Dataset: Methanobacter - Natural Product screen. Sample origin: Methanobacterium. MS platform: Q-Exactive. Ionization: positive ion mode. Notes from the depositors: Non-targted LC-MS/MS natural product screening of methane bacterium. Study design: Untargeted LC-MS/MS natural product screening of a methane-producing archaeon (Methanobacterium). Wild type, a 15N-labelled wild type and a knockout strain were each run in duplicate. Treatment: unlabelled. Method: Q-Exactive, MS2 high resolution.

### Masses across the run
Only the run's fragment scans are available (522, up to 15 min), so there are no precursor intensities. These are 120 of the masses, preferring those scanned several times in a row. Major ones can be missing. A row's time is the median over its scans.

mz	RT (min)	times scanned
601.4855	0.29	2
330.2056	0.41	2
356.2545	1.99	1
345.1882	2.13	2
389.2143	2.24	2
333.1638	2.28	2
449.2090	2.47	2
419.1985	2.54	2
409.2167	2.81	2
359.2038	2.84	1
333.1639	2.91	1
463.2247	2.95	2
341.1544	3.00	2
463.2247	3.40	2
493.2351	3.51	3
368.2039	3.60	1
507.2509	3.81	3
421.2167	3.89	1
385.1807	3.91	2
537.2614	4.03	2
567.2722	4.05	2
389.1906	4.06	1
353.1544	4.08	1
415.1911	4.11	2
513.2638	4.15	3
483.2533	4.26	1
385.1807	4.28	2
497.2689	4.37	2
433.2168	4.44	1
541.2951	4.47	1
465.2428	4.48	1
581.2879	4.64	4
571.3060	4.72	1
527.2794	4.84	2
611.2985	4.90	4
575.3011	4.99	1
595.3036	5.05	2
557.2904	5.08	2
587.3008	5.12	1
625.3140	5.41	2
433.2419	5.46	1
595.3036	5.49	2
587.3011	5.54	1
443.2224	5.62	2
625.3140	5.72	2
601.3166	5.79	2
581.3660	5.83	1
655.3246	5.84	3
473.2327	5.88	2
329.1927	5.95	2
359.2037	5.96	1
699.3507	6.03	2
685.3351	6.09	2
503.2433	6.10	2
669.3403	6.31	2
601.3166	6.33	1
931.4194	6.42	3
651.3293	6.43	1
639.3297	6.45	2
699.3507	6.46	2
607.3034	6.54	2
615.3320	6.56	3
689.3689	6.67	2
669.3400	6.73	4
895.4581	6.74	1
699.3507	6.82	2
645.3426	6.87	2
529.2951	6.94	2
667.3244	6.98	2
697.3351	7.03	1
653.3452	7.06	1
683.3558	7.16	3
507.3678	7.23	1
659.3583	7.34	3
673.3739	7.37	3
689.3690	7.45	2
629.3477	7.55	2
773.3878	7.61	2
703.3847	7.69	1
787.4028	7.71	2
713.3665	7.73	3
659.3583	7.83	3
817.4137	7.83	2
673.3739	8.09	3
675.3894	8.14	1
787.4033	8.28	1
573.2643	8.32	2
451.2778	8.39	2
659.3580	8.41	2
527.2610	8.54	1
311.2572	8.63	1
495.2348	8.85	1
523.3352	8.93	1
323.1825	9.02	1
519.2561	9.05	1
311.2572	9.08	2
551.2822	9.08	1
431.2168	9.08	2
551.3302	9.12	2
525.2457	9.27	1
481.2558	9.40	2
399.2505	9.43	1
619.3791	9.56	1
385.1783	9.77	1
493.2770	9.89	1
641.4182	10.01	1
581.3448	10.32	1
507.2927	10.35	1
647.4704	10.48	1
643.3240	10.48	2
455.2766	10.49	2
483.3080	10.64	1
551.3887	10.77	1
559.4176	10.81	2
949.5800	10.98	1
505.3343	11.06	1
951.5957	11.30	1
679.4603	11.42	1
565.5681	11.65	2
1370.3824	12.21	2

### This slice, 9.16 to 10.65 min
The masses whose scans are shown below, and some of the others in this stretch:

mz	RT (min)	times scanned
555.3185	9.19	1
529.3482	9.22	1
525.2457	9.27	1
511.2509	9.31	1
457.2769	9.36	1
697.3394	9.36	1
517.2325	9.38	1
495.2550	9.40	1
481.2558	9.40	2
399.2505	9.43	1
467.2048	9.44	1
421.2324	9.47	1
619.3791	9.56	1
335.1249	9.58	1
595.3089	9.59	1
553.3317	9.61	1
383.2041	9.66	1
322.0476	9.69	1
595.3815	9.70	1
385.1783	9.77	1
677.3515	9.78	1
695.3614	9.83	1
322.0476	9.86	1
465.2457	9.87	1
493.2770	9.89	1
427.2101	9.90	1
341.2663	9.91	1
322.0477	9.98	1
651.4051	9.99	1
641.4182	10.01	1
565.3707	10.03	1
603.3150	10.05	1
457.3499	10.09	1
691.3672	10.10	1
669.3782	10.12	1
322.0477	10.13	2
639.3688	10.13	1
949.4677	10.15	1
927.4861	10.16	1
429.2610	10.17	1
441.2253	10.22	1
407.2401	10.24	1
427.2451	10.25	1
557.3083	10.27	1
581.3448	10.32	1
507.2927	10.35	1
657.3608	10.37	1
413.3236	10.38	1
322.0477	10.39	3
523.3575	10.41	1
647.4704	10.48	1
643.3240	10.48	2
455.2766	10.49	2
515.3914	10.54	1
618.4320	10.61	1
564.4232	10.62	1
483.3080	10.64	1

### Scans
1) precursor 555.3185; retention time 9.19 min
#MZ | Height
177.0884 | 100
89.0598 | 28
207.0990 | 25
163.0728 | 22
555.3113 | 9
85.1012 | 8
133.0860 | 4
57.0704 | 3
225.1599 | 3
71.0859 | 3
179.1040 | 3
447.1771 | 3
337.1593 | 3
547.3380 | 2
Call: Low-mass fragments fit 89.0598 C4H9O2+, 85.1012 C6H13+. No confident formula. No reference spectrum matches.

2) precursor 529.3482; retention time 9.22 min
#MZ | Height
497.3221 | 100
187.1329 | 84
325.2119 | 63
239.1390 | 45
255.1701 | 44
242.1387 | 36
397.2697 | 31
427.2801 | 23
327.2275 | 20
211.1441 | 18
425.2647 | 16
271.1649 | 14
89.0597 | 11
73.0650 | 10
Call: Tentative composition C27H49N2O8+. (p = 0.65).
Assigned peaks:
  m/z 73.0650 C4H9O+
  m/z 187.1329 C10H19O3+
  m/z 211.1441 C11H19N2O2+
  m/z 239.1390 C12H19N2O3+
  m/z 242.1387 C12H20NO4+
  m/z 255.1701 C13H23N2O3+
  m/z 271.1649 C13H23N2O4+
  m/z 325.2119 C17H29N2O4+
  m/z 327.2275 C17H31N2O4+
  m/z 397.2697 C21H37N2O5+
  m/z 425.2647 C22H37N2O6+
  m/z 427.2801 C22H39N2O6+
  m/z 497.3221 C26H45N2O7+ (CH4O lost)

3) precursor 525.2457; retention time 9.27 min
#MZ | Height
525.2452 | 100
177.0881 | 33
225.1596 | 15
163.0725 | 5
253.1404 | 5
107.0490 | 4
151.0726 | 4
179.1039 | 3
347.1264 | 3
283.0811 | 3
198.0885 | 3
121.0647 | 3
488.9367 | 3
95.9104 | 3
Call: Tentative formulas, best first: C28H38NaO8+ 0.11. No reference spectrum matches.

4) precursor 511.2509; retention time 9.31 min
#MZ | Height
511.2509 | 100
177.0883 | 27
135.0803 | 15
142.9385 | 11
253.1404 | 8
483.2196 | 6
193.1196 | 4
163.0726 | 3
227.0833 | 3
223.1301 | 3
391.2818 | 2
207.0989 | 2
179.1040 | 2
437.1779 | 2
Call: Tentative composition C24H40NaO10+. (p = 0.51).
Assigned peaks:
  m/z 135.0803 C9H11O+
  m/z 163.0726 C8H12NaO2+
  m/z 179.1040 C9H16NaO2+
  m/z 193.1196 C10H18NaO2+
  m/z 223.1301 C11H20NaO3+
  m/z 253.1404 C12H22NaO4+
  m/z 437.1779 C20H30NaO9+ (C4H10O lost)
  m/z 483.2196 C22H36NaO10+ (C2H4 lost)
  m/z 511.2509 C24H40NaO10+ (precursor)

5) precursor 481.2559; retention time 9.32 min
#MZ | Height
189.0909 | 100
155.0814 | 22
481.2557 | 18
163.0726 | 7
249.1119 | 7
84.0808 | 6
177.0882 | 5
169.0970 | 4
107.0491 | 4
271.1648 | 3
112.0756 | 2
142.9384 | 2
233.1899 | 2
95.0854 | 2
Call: Tentative composition C27H38NaO6+. Another ion of the same compound would help confirm this. (p = 0.71).
Assigned peaks:
  m/z 163.0726 C8H12NaO2+
  m/z 189.0909 C12H13O2+
  m/z 249.1119 C14H17O4+
  m/z 481.2557 C27H38NaO6+ (precursor)

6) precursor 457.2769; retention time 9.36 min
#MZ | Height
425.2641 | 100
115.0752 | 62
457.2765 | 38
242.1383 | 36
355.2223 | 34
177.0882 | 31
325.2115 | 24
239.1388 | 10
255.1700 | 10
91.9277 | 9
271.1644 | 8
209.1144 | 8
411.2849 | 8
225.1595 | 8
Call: No confident formula. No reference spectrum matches.

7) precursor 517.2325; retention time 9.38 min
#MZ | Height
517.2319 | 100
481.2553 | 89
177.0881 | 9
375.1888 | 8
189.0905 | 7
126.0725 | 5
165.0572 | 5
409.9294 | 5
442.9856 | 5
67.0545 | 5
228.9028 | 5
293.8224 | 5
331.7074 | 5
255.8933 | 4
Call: Mass differences fit HCl to 481.2553. Low-mass fragments fit 67.0545 C5H7+. No confident formula. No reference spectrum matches.

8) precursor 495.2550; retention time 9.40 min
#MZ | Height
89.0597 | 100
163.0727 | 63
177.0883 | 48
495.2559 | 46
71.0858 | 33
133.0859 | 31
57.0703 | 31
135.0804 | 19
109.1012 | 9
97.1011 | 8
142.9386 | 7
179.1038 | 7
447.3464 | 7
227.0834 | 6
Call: Low-mass fragments fit 109.1012 C8H13+, 97.1011 C7H13+, 89.0597 C4H9O2+, 71.0858 C5H11+, 57.0703 C4H9+. Tentative formulas, best first: C24H40NaO9+ 0.12. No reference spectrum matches.

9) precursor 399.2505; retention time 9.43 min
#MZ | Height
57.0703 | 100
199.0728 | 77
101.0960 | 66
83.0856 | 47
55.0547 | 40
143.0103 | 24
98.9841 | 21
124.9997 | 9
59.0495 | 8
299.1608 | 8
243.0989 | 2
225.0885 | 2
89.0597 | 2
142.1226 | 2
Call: Neutral formula C18H39O7P ([M+H]+); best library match Tri(butoxyethyl)phosphate, SMILES CCCCOCCOP(=O)(OCCOCCCC)OCCOCCCC.
Assigned peaks:
  m/z 55.0547 C4H7+
  m/z 57.0703 C4H9+
  m/z 59.0495 C3H7O+
  m/z 83.0856 C6H11+
  m/z 89.0597 C4H9O2+
  m/z 98.9841 H4O4P+
  m/z 101.0960 C6H13O+
  m/z 124.9997 C2H6O4P+
  m/z 143.0103 C2H8O5P+
  m/z 199.0728 C6H16O5P+
  m/z 225.0885 C8H18O5P+
  m/z 243.0989 C8H20O6P+
  m/z 299.1608 C12H28O6P+

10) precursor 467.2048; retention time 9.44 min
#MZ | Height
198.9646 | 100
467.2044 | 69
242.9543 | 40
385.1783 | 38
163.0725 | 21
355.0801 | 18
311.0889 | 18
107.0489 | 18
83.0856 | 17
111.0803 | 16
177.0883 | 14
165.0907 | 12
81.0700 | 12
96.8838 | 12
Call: Low-mass fragments fit 83.0856 C6H11+, 81.0700 C6H9+. No confident formula. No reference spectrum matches.

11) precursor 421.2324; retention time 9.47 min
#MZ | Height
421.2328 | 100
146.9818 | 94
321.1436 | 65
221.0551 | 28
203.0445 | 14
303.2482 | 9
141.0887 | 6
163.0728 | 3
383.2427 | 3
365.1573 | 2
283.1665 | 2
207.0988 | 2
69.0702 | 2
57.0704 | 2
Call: Appears at about the same time as scan 9, and the two masses fit one molecule, C18H39O7P, as [M+H]+ there and [M+Na]+ here. The ion is then C18H39NaO7P+.
Chance of each structure for C18H39O7P [M+Na]+:
  Tri(butoxyethyl)phosphate, CCCCOCCOP(=O)(OCCOCCCC)OCCOCCCC 17%
  other 83%
Assigned peaks:
  m/z 141.0887 C6H14NaO2+
  m/z 146.9818 C2H5NaO4P+
  m/z 203.0445 C6H13NaO4P+
  m/z 221.0551 C6H15NaO5P+
  m/z 321.1436 C12H27NaO6P+
  m/z 421.2328 C18H39NaO7P+ (precursor)

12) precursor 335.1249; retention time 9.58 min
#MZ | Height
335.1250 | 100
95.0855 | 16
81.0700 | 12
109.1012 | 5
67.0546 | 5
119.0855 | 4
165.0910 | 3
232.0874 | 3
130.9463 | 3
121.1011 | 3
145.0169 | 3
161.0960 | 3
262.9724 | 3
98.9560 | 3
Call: Tentative composition C19H20NaO4+.

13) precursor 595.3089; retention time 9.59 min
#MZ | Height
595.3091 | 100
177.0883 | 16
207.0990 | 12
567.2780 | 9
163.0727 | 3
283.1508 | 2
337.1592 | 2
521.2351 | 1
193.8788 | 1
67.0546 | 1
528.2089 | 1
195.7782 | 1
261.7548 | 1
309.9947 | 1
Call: Mass differences fit C2H4 to 567.2780. Low-mass fragments fit 67.0546 C5H7+. No confident formula. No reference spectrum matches.

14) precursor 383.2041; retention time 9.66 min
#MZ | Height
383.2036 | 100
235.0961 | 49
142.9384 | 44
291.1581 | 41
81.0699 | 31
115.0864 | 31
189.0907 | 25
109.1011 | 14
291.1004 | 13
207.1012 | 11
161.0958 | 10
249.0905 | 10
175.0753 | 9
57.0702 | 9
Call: Tentative composition C18H32NaO7+. This scan alone may not settle the call.

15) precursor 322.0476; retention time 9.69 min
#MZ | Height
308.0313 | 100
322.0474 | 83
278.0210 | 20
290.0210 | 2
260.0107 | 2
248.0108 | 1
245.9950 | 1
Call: Tentative formulas, best first: C14H13NO6P+ 0.09. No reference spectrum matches.

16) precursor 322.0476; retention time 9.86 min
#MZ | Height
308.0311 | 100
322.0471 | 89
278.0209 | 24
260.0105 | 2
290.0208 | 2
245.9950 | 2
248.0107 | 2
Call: Tentative formulas, best first: C14H13NO6P+ 0.09. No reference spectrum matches.

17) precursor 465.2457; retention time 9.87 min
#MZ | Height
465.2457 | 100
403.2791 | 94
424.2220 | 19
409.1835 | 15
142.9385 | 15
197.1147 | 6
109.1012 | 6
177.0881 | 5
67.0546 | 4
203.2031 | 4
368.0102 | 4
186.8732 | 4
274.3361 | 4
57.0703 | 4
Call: Mass differences fit C4H8 to 409.1835. Low-mass fragments fit 109.1012 C8H13+. No confident formula. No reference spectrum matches.

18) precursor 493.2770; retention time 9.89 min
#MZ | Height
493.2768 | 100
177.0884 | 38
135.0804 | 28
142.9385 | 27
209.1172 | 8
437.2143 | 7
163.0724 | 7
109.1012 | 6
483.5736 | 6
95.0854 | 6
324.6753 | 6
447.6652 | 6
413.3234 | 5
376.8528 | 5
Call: Mass differences fit C4H8 to 437.2143. Low-mass fragments fit 109.1012 C8H13+, 95.0854 C7H11+. No confident formula. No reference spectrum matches.

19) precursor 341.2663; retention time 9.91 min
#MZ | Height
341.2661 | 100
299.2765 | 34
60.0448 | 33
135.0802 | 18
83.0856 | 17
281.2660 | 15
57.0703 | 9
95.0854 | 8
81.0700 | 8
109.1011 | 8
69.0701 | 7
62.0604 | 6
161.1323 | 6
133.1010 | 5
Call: Low-mass fragments fit 133.1010 C10H13+, 109.1011 C8H13+, 95.0854 C7H11+, 83.0856 C6H11+, 81.0700 C6H9+, 69.0701 C5H9+, 62.0604 C2H8NO+, 60.0448 C2H6NO+, 57.0703 C4H9+. No confident formula. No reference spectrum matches.

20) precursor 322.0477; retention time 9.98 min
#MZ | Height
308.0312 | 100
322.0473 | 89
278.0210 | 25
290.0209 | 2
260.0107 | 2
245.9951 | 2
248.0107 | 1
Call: No confident formula. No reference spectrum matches.

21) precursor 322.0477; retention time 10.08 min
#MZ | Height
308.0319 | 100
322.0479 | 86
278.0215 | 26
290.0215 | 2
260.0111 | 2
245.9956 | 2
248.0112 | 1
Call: No confident formula. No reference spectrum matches.

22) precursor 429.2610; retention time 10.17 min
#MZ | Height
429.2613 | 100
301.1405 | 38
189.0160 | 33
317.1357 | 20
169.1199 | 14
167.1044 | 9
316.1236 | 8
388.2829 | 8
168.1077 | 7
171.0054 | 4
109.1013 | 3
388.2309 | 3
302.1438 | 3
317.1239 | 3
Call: Ion C24H38NaO5+, likely [M+Na]+ of C24H38O5; structure open. (p = 0.99).
Assigned peaks:
  m/z 109.1013 C8H13+
  m/z 167.1044 C8H16NaO2+
  m/z 169.1199 C8H18NaO2+
  m/z 189.0160 C8H6NaO4+
  m/z 301.1405 C16H22NaO4+
  m/z 317.1357 C16H22NaO5+
  m/z 429.2613 C24H38NaO5+ (precursor)

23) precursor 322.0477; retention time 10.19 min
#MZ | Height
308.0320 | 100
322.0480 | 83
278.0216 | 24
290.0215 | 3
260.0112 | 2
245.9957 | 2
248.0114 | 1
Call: No confident formula. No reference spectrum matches.

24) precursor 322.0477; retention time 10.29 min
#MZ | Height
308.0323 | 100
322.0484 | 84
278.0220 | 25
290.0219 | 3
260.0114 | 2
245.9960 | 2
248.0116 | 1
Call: Tentative formulas, best first: C13H12N3O5S+ 0.10. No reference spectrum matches.

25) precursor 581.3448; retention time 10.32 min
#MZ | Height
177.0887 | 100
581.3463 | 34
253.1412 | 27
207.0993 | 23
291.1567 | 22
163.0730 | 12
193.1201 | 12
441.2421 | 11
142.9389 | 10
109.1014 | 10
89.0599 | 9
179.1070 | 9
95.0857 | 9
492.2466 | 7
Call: Low-mass fragments fit 109.1014 C8H13+, 95.0857 C7H11+, 89.0599 C4H9O2+. No confident formula. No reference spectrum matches.

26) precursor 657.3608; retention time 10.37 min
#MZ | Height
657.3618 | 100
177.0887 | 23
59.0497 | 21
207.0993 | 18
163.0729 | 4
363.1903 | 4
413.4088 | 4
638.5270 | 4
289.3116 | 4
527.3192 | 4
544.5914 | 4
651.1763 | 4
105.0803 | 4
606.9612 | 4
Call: Ion C35H54NaO10+, likely [M+Na]+ of C35H54O10; structure open. (p = 0.77).
Assigned peaks:
  m/z 59.0497 C3H7O+
  m/z 163.0729 C8H12NaO2+
  m/z 363.1903 C22H28NaO3+
  m/z 657.3618 C35H54NaO10+ (precursor)

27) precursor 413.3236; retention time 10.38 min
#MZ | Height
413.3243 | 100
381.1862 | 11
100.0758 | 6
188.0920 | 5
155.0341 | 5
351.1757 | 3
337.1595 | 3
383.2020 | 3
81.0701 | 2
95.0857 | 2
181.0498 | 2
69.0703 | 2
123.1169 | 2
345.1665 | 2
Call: Low-mass fragments fit 123.1169 C9H15+, 95.0857 C7H11+, 81.0701 C6H9+, 69.0703 C5H9+. No confident formula. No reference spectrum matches.

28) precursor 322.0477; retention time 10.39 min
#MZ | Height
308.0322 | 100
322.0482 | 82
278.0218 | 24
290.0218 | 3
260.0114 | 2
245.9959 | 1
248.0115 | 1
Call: Tentative formulas, best first: C13H12N3O5S+ 0.08. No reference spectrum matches.

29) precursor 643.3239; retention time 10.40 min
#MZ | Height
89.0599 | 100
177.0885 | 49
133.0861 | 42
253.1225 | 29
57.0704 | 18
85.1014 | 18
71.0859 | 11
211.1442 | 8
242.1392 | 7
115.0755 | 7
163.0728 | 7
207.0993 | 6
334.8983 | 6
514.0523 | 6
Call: Low-mass fragments fit 89.0599 C4H9O2+, 85.1014 C6H13+, 71.0859 C5H11+, 57.0704 C4H9+. Tentative formulas, best first: C37H48NaO8+ 0.11. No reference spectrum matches.

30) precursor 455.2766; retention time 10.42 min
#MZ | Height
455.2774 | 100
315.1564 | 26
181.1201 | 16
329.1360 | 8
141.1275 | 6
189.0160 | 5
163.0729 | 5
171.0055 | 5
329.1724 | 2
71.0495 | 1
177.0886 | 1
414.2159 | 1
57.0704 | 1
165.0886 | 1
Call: Ion C26H40NaO5+, likely [M+Na]+ of C26H40O5; structure open. (p = 0.82).
Assigned peaks:
  m/z 141.1275 C9H17O+
  m/z 163.0729 C8H12NaO2+
  m/z 181.1201 C9H18NaO2+
  m/z 189.0160 C8H6NaO4+
  m/z 315.1564 C17H24NaO4+
  m/z 329.1360 C17H22NaO5+
  m/z 455.2774 C26H40NaO5+ (precursor)

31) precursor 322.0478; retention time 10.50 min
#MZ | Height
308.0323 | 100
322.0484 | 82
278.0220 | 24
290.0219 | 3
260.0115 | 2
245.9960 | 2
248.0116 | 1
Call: Tentative formulas, best first: C13H12N3O5S+ 0.25. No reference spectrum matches.

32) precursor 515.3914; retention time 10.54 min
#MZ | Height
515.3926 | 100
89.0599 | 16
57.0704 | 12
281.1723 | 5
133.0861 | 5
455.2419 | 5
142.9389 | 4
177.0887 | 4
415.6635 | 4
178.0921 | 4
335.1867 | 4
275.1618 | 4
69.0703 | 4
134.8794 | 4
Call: Low-mass fragments fit 89.0599 C4H9O2+, 69.0703 C5H9+, 57.0704 C4H9+. No confident formula. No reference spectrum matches.

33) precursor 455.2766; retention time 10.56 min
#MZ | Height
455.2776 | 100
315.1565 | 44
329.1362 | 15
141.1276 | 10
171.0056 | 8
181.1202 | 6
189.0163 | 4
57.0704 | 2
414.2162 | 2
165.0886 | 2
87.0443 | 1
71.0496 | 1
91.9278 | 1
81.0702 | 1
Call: Ion C26H40NaO5+, likely [M+Na]+ of C26H40O5; structure open. (p = 0.83). Likely class: Benzene and substituted derivatives.
Assigned peaks:
  m/z 57.0704 C4H9+
  m/z 141.1276 C9H17O+
  m/z 181.1202 C9H18NaO2+
  m/z 189.0163 C8H6NaO4+
  m/z 315.1565 C17H24NaO4+
  m/z 329.1362 C17H22NaO5+
  m/z 455.2776 C26H40NaO5+ (precursor)

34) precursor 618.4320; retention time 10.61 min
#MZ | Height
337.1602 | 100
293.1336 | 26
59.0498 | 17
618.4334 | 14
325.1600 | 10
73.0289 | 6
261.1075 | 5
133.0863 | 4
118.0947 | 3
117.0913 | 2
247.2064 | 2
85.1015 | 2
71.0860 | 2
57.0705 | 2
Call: Low-mass fragments fit 73.0289 C3H5O2+, 59.0498 C3H7O+. Tentative formulas, best first: C36H60NO7+ 0.09. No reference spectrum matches.

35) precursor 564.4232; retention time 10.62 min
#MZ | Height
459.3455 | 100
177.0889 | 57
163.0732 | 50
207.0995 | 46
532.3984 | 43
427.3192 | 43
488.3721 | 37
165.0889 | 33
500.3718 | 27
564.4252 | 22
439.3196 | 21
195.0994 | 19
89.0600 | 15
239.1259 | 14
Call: Mass differences fit CH4O to 532.3984. Low-mass fragments fit 89.0600 C4H9O2+. No confident formula. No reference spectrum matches.

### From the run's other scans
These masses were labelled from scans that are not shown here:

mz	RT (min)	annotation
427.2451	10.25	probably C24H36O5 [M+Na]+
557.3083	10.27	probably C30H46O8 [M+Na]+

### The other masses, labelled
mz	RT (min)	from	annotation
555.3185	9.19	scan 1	unassigned
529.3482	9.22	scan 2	tentatively C27H49N2O8+
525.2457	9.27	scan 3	unassigned
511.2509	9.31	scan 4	tentatively C24H40NaO10+
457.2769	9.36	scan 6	unassigned
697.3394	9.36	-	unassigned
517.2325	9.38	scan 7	unassigned
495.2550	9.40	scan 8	unassigned
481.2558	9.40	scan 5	tentatively C27H38NaO6+
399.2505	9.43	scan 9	putatively Tri(butoxyethyl)phosphate, C18H39O7P [M+H]+, usually a lab contaminant
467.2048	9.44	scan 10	unassigned
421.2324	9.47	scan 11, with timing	probably [M+Na]+ of the molecule that gives 399.2505 (putatively Tri(butoxyethyl)phosphate), usually a lab contaminant
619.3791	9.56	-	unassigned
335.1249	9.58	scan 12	tentatively C19H20NaO4+
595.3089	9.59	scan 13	unassigned
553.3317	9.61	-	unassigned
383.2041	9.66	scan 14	tentatively C18H32NaO7+
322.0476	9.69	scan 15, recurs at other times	unassigned (perhaps background, or a peak's tail)
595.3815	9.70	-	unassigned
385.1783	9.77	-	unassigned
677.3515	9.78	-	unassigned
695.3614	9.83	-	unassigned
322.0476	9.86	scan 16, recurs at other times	unassigned (perhaps background, or a peak's tail)
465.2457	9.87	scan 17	unassigned
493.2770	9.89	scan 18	unassigned
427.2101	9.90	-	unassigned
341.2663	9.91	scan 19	unassigned
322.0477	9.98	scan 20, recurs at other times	unassigned (perhaps background, or a peak's tail)
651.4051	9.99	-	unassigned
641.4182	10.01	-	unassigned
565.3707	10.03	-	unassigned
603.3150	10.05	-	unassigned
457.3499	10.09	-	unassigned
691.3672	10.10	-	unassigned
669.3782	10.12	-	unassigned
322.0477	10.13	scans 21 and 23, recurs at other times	unassigned (perhaps background, or a peak's tail)
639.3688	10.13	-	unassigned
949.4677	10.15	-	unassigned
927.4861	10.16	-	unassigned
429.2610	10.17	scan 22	probably C24H38O5 [M+Na]+
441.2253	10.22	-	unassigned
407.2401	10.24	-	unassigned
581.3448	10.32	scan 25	unassigned
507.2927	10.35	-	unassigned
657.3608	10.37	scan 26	probably C35H54O10 [M+Na]+
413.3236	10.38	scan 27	unassigned
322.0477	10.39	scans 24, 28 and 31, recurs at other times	unassigned (perhaps background, or a peak's tail)
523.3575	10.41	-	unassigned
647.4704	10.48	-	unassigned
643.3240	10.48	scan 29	unassigned
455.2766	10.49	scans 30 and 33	probably C26H40O5 [M+Na]+
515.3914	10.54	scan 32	unassigned
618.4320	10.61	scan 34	unassigned
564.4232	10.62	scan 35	unassigned
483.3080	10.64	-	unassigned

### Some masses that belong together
- At 9.43 min, 2 masses probably come from one molecule, putatively Tri(butoxyethyl)phosphate (C18H39O7P), usually a lab contaminant: 399.2505 [M+H]+ and 421.2324 [M+Na]+.